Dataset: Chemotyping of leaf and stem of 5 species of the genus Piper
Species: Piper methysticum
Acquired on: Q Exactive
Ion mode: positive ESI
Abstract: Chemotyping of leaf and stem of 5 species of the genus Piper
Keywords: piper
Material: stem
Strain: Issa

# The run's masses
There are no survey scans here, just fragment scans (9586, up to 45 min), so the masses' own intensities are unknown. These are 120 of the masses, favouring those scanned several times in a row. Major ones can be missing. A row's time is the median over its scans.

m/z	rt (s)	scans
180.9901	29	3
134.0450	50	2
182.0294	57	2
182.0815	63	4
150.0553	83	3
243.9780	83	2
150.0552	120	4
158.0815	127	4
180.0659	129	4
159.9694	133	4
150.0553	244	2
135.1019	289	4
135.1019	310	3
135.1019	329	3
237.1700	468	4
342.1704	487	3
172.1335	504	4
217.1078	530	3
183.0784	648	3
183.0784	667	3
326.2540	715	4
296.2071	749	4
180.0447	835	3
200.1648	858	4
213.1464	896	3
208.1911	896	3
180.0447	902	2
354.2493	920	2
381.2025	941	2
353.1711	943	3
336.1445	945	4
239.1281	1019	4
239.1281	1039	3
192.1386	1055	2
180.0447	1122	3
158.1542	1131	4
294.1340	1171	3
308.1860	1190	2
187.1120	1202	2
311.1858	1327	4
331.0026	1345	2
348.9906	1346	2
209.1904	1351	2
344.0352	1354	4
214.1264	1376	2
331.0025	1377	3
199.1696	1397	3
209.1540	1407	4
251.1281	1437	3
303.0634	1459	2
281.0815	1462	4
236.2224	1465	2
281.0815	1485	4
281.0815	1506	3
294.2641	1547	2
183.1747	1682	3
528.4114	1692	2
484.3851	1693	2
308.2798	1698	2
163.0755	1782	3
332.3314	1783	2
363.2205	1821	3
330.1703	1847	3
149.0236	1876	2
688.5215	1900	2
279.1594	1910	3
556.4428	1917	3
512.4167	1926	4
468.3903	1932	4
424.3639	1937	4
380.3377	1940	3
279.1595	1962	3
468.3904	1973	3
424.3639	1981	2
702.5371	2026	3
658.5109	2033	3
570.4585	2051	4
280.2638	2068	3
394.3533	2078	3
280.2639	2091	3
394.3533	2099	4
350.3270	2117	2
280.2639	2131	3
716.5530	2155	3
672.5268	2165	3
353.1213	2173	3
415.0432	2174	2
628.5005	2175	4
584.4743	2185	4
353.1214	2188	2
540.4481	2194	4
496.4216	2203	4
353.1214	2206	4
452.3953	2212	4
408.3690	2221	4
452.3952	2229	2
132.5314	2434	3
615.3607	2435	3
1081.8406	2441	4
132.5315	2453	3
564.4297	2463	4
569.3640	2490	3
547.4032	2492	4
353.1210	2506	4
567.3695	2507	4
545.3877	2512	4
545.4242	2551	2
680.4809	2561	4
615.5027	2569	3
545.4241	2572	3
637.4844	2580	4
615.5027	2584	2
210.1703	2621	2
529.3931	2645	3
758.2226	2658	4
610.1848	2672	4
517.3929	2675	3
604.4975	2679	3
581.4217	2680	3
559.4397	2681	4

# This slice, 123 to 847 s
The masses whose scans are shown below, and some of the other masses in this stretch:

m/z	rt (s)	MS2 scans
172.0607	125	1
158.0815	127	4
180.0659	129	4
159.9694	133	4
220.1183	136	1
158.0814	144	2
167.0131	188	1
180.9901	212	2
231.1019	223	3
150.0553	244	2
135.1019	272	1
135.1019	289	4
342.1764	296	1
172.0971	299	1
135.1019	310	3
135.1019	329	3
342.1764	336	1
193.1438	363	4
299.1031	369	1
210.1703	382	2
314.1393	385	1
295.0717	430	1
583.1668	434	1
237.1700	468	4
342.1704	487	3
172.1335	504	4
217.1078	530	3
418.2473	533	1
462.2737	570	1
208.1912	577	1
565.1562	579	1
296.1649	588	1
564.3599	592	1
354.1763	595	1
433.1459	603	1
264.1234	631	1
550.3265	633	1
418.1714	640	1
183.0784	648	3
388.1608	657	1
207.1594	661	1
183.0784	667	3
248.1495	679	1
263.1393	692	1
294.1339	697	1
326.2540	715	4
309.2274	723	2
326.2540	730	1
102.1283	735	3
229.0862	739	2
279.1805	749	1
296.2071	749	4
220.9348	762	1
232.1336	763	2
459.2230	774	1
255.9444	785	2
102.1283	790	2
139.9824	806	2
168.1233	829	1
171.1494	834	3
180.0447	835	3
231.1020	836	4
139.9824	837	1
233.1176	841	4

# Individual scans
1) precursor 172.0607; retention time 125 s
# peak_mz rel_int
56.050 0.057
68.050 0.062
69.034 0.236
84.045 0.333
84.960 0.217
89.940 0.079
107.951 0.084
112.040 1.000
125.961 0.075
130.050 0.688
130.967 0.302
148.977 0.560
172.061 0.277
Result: Composition C7H10NO4+; not identified further. (p = 0.99).
Fragment ions: 56.050 = C3H6N+ | 68.050 = C4H6N+ | 69.034 = C4H5O+ | 84.045 = C4H6NO+ | 112.040 = C5H6NO2+ | 130.050 = C5H8NO3+ | 172.061 = C7H10NO4+ (precursor)

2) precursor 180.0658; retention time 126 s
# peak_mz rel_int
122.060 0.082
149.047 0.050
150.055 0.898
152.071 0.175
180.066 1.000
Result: Composition C9H10NO3+; not identified further. (p = 0.99).
Fragment ions: 122.060 = C7H8NO+ | 150.055 = C8H8NO2+ | 152.071 = C8H10NO2+ | 180.066 = C9H10NO3+ (precursor)

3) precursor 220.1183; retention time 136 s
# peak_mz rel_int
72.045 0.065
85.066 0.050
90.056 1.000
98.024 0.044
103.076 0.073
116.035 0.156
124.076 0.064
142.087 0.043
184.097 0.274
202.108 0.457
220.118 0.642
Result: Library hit: pantothenic acid; C9H17NO5; [M+H]+; CC(C)(CO)C(O)C(=O)NCCC(=O)O. (Organooxygen compounds).
Fragment ions: 72.045 = C3H6NO+ | 85.066 = C5H9O+ | 90.056 = C3H8NO2+ | 98.024 = C4H4NO2+ | 103.076 = C5H11O2+ from *C(O)C(C)(C)CO | 116.035 = C4H6NO3+ from *C(=O)NCCC(=O)O | 124.076 = C7H10NO+ | 142.087 = C7H12NO2+ | 184.097 = C9H14NO3+ | 202.108 = C9H16NO4+ | 220.118 = C9H18NO5+ (precursor)

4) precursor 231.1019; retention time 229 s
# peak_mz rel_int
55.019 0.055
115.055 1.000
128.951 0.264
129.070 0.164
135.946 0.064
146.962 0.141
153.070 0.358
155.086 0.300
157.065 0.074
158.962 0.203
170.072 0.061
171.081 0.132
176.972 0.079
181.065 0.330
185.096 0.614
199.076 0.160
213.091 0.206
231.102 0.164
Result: Level 2: Kawain | C14H14O3 | [M+H]+ | COC1=CC(=O)OC(C=Cc2ccccc2)C1. Compound class: Phenylpropanoids and polyketides > Kavalactones.
Fragment ions: 55.019 = C3H3O+ | 115.055 = C9H7+ | 129.070 = C10H9+ | 153.070 = C12H9+ | 155.086 = C12H11+ | 157.065 = C11H9O+ | 171.081 = C12H11O+ | 181.065 = C13H9O+ | 185.096 = C13H13O+ | 199.076 = C13H11O2+ | 213.091 = C14H13O2+ | 231.102 = C14H15O3+ (precursor)

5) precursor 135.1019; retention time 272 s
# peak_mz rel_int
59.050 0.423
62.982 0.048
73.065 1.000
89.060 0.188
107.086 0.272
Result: Ion C6H15O3+, likely [M+H]+ of C6H14O3; structure open. (p = 0.96). Class: Organooxygen compounds.
Possible structures for C6H14O3 [M+H]+ (probability): 2-(2-Ethoxyethoxy)ethanol, CCOCCOCCO 0.57 | something else 0.43
Fragment ions: 59.050 = C3H7O+ | 73.065 = C4H9O+ | 89.060 = C4H9O2+

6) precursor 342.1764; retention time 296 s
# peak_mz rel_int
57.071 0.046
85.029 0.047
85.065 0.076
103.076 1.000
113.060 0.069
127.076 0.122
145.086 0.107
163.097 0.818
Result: Ion C13H28NO9+, likely [M+NH4]+ of C13H24O9; structure open. (p = 0.99). Class: Fatty Acyls.
Fragment ions: 57.071 = C4H9+ | 85.029 = C4H5O2+ | 85.065 = C5H9O+ | 103.076 = C5H11O2+ | 113.060 = C6H9O2+ | 127.076 = C7H11O2+ | 145.086 = C7H13O3+ | 163.097 = C7H15O4+

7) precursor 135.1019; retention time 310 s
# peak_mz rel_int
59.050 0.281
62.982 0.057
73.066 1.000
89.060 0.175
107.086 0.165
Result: Ion C6H15O3+, likely [M+H]+ of C6H14O3; structure open. (p = 0.97). Class: Organooxygen compounds.
Possible structures for C6H14O3 [M+H]+ (probability): 2-(2-Ethoxyethoxy)ethanol, CCOCCOCCO 0.58 | something else 0.42
Fragment ions: 59.050 = C3H7O+ | 73.066 = C4H9O+ | 89.060 = C4H9O2+

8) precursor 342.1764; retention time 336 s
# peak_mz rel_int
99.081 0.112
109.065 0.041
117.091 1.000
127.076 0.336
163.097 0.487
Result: Ion C13H28NO9+, likely [M+NH4]+ of C13H24O9; structure open. (p = 0.99). Class: Fatty Acyls.
Fragment ions: 99.081 = C6H11O+ | 109.065 = C7H9O+ | 117.091 = C6H13O2+ | 127.076 = C7H11O2+ | 163.097 = C7H15O4+

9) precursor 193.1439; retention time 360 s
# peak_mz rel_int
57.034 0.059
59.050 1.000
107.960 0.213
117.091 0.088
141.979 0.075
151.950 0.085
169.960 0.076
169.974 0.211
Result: Ion C9H21O4+, likely [M+H]+ of C9H20O4; structure open. (p = 0.94). Class: Organooxygen compounds.
Possible structures for C9H20O4 [M+H]+ (probability): 2-[2-(2-hydroxypropoxy)propoxy]propan-1-ol, CC(O)COC(C)COC(C)CO 0.19 | 3-[3-(3-hydroxypropoxy)propoxy]propan-1-ol, OCCCOCCCOCCCO 0.05 | 1-[2-(2-hydroxypropoxy)propoxy]propan-2-ol, CC(O)COCC(C)OCC(C)O 0.03 | something else 0.73
Fragment ions: 57.034 = C3H5O+ | 59.050 = C3H7O+ | 117.091 = C6H13O2+

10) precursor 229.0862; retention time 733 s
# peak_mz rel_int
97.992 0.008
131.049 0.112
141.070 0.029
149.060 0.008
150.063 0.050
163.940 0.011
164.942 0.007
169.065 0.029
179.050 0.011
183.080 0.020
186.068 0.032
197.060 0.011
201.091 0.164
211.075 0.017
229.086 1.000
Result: Likely Desmethoxyyangonin, COc1cc(C=Cc2ccccc2)oc(=O)c1 or a close isomer (C14H12O3, [M+H]+). (p = 0.89). Class: Kavalactones.
Possible structures for C14H12O3 [M+H]+ (probability): Desmethoxyyangonin, COc1cc(C=Cc2ccccc2)oc(=O)c1 0.42 | something else 0.58
Fragment ions: 131.049 = C9H7O+ | 141.070 = C11H9+ | 149.060 = C9H9O2+ | 169.065 = C12H9O+ | 179.050 = C13H7O+ | 183.080 = C13H11O+ | 186.068 = C12H10O2+• | 197.060 = C13H9O2+ | 201.091 = C13H13O2+ | 211.075 = C14H11O2+ | 229.086 = C14H13O3+ (precursor)

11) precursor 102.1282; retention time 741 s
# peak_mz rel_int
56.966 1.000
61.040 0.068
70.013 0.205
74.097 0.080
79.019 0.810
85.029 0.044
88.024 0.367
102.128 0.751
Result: Ion formula probably C6H16N+. The call may need more than this one scan. Some main peaks are unassigned, so the spectrum may be mixed.

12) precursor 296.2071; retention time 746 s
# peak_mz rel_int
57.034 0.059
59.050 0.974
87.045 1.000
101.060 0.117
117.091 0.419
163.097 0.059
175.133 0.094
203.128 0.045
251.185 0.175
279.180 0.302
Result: Ion C13H30NO6+, likely [M+NH4]+ of C13H26O6; structure open. (p = 0.79).
Possible structures for C13H26O6 [M+NH4]+ (probability): CC(COC(C)COC(C)COC(C)CO)OC=O (in silico) 0.07 | O=COCCCOCCCOCCCOCCCO (in silico) 0.05 | CC(O)COC(C)COC(C)COC(C)COC=O (in silico) 0.05 | something else 0.83
Fragment ions: 57.034 = C3H5O+ | 59.050 = C3H7O+ | 87.045 = C4H7O2+ | 101.060 = C5H9O2+ | 117.091 = C6H13O2+ | 163.097 = C7H15O4+ | 175.133 = C9H19O3+ | 203.128 = C10H19O4+ | 251.185 = C12H27O5+ | 279.180 = C13H27O6+

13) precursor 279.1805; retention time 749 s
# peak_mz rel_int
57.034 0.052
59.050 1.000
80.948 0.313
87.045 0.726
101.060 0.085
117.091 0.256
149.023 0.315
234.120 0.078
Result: Appears at about the same time as scan 12, and together they fit one molecule, C13H26O6, as [M+NH4]+ there and [M+H]+ here. So this ion is probably C13H27O6+.
Possible structures for C13H26O6 [M+H]+ (probability): CC(O)COC(C)COC(C)COC(C)COC=O (in silico) 0.11 | CC(COC(C)COC(C)COC(C)CO)OC=O (in silico) 0.03 | something else 0.86
Fragment ions: 57.034 = C3H5O+ | 59.050 = C3H7O+ | 87.045 = C4H7O2+ | 101.060 = C5H9O2+ | 117.091 = C6H13O2+

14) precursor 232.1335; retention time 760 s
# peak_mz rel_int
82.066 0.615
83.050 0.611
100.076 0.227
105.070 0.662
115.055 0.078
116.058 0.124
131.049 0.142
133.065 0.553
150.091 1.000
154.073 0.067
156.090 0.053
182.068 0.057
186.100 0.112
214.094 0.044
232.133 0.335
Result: Ion C14H18NO2+, likely [M+H]+ of C14H17NO2; structure open. (p = 0.73).
Fragment ions: 82.066 = C5H8N+ | 83.050 = C5H7O+ | 100.076 = C5H10NO+ | 105.070 = C8H9+ | 115.055 = C9H7+ | 131.049 = C9H7O+ | 133.065 = C9H9O+ | 150.091 = C9H12NO+ | 232.133 = C14H18NO2+ (precursor)

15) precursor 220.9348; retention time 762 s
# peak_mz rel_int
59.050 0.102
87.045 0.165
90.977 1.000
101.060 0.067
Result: Unassigned.

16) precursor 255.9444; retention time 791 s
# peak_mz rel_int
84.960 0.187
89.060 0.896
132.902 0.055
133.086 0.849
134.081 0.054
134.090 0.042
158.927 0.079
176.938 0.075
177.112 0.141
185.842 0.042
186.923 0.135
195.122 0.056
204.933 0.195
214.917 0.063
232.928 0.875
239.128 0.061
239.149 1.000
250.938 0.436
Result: Reads as inorganic or metal-containing ion. (p = 0.80)

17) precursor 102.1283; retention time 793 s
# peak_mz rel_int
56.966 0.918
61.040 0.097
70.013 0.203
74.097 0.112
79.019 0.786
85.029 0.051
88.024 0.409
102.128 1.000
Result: Ion formula probably C6H16N+. The call may need more than this one scan. Some main peaks are unassigned, so the spectrum may be mixed.

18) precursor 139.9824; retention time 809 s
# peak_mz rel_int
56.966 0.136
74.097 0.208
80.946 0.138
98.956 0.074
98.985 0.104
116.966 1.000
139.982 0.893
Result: Reads as inorganic or metal-containing ion. (p = 0.80)

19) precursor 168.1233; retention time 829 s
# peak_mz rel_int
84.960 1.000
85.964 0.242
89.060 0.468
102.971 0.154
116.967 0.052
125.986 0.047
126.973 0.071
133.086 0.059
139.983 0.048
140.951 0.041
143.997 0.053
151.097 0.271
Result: Ion C6H18NO4+, likely [M+NH4]+ of C6H14O4; structure open. Some main peaks are unassigned, so the spectrum may be mixed.

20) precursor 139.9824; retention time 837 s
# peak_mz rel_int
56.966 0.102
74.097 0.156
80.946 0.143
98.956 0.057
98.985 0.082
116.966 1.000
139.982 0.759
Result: Reads as inorganic or metal-containing ion. (p = 0.80)

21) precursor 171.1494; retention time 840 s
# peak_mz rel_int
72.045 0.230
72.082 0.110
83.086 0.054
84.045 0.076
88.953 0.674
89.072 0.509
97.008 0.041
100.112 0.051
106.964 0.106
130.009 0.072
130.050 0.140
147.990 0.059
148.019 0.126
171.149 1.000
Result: Composition C9H19N2O+; not identified further.

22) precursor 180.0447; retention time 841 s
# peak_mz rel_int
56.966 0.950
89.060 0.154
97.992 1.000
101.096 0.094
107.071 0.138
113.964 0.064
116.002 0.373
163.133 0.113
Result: Likely calcium adduct ion: CaC6H10N3O+. (p = 0.94)

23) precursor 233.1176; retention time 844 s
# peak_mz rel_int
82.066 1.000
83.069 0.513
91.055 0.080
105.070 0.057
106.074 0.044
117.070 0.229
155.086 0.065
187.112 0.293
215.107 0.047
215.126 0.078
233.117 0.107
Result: Composition C14H17O3+; not identified further.

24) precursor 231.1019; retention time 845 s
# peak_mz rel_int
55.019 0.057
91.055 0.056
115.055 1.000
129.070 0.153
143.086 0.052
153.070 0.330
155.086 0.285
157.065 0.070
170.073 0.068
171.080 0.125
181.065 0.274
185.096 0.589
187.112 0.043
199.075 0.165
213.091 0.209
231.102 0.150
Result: C14H14O3, seen as [M+H]+. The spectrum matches Kawain, C1=C(OC)CC(C=Cc2ccccc2)OC1=O (MSI level 2). Compound class: Phenylpropanoids and polyketides / Kavalactones.
Fragment ions: 55.019 = C3H3O+ | 91.055 = C7H7+ benzyl/tropylium | 115.055 = C9H7+ | 129.070 = C10H9+ | 143.086 = C11H11+ | 153.070 = C12H9+ | 155.086 = C12H11+ | 157.065 = C11H9O+ | 171.080 = C12H11O+ | 181.065 = C13H9O+ | 185.096 = C13H13O+ | 187.112 = C13H15O+ | 199.075 = C13H11O2+ | 213.091 = C14H13O2+ | 231.102 = C14H15O3+ (precursor)

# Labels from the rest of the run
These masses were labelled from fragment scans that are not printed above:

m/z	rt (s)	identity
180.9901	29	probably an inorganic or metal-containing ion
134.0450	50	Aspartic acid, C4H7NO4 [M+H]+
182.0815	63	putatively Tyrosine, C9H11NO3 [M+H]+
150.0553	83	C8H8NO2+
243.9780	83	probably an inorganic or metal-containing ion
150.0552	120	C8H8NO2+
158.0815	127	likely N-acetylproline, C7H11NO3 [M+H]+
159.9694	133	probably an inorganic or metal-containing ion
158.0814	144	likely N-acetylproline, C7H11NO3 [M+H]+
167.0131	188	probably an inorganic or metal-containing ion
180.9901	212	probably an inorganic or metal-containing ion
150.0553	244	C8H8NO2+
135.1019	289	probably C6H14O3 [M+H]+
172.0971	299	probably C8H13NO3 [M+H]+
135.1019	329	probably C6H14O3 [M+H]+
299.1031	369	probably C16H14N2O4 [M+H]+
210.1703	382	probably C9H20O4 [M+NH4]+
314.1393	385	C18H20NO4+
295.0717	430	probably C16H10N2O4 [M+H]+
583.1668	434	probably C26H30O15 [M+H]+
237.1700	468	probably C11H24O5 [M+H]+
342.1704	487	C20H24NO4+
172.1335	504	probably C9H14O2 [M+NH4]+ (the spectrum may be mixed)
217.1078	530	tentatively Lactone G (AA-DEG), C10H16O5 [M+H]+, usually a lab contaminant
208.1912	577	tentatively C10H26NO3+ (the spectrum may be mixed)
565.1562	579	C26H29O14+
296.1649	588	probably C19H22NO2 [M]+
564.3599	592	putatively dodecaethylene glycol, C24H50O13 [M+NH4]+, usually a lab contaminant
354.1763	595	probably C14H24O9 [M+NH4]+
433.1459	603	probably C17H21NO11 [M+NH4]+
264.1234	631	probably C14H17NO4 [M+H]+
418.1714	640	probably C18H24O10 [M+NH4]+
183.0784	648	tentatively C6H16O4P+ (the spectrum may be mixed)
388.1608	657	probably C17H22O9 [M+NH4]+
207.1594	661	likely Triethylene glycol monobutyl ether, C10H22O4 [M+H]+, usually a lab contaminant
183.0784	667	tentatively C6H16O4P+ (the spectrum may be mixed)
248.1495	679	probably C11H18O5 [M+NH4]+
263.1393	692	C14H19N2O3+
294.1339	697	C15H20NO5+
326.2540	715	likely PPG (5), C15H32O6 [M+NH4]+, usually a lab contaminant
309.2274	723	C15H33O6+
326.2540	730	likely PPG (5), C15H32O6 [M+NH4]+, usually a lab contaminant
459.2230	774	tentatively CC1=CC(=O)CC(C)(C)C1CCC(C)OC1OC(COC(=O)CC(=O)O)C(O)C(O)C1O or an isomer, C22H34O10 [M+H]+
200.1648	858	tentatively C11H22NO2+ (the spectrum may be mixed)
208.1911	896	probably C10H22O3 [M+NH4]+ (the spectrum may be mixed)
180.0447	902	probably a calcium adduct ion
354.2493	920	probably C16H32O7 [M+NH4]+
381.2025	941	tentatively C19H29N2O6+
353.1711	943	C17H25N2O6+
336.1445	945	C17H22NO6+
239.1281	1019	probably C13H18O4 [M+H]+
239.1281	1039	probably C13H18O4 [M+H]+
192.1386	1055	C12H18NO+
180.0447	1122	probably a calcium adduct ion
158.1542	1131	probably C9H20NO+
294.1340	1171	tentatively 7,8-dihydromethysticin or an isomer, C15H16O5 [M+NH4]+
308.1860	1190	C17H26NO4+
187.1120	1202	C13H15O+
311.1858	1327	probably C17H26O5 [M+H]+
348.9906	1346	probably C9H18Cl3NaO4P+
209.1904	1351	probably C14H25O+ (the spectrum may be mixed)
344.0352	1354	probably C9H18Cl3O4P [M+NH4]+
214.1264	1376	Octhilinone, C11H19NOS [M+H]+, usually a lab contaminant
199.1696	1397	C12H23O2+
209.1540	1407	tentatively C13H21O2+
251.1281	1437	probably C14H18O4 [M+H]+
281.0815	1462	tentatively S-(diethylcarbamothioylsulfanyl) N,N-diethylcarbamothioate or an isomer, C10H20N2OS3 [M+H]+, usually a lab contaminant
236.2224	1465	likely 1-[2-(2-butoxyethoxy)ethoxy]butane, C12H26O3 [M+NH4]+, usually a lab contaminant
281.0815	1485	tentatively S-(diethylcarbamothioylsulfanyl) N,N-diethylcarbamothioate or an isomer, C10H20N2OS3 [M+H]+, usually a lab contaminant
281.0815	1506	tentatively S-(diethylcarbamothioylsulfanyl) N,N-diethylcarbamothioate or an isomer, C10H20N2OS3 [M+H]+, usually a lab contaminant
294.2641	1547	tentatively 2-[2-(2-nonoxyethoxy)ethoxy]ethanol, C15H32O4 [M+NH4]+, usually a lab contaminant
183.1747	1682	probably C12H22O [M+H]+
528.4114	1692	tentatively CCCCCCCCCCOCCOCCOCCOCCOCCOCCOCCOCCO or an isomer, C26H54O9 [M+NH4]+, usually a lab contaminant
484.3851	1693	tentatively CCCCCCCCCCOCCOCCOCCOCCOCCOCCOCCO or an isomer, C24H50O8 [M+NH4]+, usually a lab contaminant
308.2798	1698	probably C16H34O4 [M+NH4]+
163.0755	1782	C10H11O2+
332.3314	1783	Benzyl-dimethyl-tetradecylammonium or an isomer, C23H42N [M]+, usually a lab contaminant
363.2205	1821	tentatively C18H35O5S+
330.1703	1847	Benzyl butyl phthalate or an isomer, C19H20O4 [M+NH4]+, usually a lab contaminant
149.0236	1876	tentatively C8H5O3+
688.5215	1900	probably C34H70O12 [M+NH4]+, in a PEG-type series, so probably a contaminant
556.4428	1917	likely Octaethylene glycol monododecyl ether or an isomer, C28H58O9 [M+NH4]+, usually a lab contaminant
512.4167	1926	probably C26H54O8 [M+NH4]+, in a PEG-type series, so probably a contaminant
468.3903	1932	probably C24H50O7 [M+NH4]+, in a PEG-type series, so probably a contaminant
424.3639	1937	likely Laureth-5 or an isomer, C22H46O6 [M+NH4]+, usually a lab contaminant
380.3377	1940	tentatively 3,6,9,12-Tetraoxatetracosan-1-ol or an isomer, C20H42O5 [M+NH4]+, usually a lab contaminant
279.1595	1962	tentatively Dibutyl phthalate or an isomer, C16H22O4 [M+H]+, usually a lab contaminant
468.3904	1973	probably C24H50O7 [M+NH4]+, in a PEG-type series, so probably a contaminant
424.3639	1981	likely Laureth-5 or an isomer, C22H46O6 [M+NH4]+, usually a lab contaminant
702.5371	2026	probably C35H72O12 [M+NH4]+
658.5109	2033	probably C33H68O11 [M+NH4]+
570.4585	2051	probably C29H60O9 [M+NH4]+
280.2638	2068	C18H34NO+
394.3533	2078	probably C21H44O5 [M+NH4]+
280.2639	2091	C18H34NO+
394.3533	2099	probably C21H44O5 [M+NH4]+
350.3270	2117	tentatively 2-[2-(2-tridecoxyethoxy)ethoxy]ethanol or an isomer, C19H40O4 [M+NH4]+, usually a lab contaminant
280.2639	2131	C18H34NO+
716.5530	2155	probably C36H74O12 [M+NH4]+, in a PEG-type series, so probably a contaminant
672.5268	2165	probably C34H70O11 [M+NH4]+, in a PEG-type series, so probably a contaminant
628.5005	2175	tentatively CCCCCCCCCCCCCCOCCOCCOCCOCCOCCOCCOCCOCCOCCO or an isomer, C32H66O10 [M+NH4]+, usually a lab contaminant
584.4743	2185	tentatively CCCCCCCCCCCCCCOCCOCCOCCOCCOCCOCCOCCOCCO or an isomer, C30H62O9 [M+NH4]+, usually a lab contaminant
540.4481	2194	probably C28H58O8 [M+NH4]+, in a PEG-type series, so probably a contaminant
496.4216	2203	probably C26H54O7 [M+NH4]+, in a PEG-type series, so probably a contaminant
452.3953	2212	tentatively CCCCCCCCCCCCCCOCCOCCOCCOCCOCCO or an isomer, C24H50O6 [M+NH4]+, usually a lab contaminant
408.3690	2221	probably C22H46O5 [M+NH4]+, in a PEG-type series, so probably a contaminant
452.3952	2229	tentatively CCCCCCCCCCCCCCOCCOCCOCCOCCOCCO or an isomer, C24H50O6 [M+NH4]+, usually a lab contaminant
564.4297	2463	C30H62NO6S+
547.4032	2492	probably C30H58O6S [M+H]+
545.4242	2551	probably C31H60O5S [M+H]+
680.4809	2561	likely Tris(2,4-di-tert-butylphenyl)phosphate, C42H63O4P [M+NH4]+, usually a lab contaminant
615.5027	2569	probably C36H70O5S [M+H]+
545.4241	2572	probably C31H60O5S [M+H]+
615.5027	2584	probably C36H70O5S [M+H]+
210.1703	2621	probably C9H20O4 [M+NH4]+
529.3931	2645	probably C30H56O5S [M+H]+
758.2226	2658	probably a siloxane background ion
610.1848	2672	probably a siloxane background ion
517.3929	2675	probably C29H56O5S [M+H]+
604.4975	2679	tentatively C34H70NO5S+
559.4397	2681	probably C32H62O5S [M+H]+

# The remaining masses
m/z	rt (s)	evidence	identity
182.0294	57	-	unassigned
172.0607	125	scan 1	C7H10NO4+
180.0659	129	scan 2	C9H10NO3+
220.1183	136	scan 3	putatively pantothenic acid, C9H17NO5 [M+H]+
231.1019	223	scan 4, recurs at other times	putatively Kawain, C14H14O3 [M+H]+ (perhaps background, or a peak's tail)
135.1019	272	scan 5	probably C6H14O3 [M+H]+
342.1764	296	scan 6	probably C13H24O9 [M+NH4]+
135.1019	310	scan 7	probably C6H14O3 [M+H]+
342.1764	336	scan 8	probably C13H24O9 [M+NH4]+
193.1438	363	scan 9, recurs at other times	probably C9H20O4 [M+H]+ (perhaps background, or a peak's tail)
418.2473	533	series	probably a PEG-type polymer or detergent, in a series with steps of C2H4O
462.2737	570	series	probably a PEG-type polymer or detergent, in a series with steps of C2H4O
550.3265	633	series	probably a PEG-type polymer or detergent, in a series with steps of C2H4O
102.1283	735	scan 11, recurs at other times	tentatively C6H16N+ (the spectrum may be mixed) (perhaps background, or a peak's tail)
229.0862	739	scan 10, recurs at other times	likely Desmethoxyyangonin or an isomer, C14H12O3 [M+H]+ (perhaps background, or a peak's tail)
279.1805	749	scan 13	probably C13H26O6 [M+H]+
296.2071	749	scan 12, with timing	probably [M+NH4]+ of the molecule that gives 279.1805 (C13H26O6)
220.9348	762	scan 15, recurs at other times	unassigned (perhaps background, or a peak's tail)
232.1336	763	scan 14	probably C14H17NO2 [M+H]+
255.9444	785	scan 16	probably an inorganic or metal-containing ion
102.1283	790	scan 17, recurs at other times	tentatively C6H16N+ (the spectrum may be mixed) (perhaps background, or a peak's tail)
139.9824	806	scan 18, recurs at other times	probably an inorganic or metal-containing ion (perhaps background, or a peak's tail)
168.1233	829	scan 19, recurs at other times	probably C6H14O4 [M+NH4]+ (the spectrum may be mixed) (perhaps background, or a peak's tail)
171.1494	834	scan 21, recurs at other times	probably C9H19N2O+ (perhaps background, or a peak's tail)
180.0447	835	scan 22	probably a calcium adduct ion
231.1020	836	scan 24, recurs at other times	putatively Kawain, C14H14O3 [M+H]+ (perhaps background, or a peak's tail)
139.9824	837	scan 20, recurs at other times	probably an inorganic or metal-containing ion (perhaps background, or a peak's tail)
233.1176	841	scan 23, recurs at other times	probably C14H17O3+ (perhaps background, or a peak's tail)
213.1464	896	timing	probably [M+Na]+ of the molecule that gives 208.1911 (C10H22O3)
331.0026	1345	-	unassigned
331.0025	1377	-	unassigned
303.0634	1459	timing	probably [M+Na]+ of the molecule that gives 281.0815 (C10H20N2OS3), usually a lab contaminant
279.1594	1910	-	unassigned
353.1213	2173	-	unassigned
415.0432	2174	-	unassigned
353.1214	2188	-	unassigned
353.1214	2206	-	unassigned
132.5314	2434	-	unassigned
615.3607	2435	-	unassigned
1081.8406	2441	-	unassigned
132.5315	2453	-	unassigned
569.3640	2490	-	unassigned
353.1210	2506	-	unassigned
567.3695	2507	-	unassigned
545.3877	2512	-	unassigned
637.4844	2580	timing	probably [M+Na]+ of the molecule that gives 615.5027 (C36H70O5S)
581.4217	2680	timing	probably [M+Na]+ of the molecule that gives 559.4397 (C32H62O5S)

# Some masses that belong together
- At 749 s, 2 masses probably come from one molecule, C13H26O6: 279.1805 [M+H]+ and 296.2071 [M+NH4]+.
- At 896 s, 2 masses probably come from one molecule, C10H22O3: 208.1911 [M+NH4]+ and 213.1464 [M+Na]+.
- At 1462 s, 2 masses probably come from one molecule, tentatively S-(diethylcarbamothioylsulfanyl) N,N-diethylcarbamothioate or an isomer (C10H20N2OS3), usually a lab contaminant: 281.0815 [M+H]+ and 303.0634 [M+Na]+.
- At 2584 s, 2 masses probably come from one molecule, C36H70O5S: 615.5027 [M+H]+ and 637.4844 [M+Na]+.
- At 2681 s, 2 masses probably come from one molecule, C32H62O5S: 559.4397 [M+H]+ and 581.4217 [M+Na]+.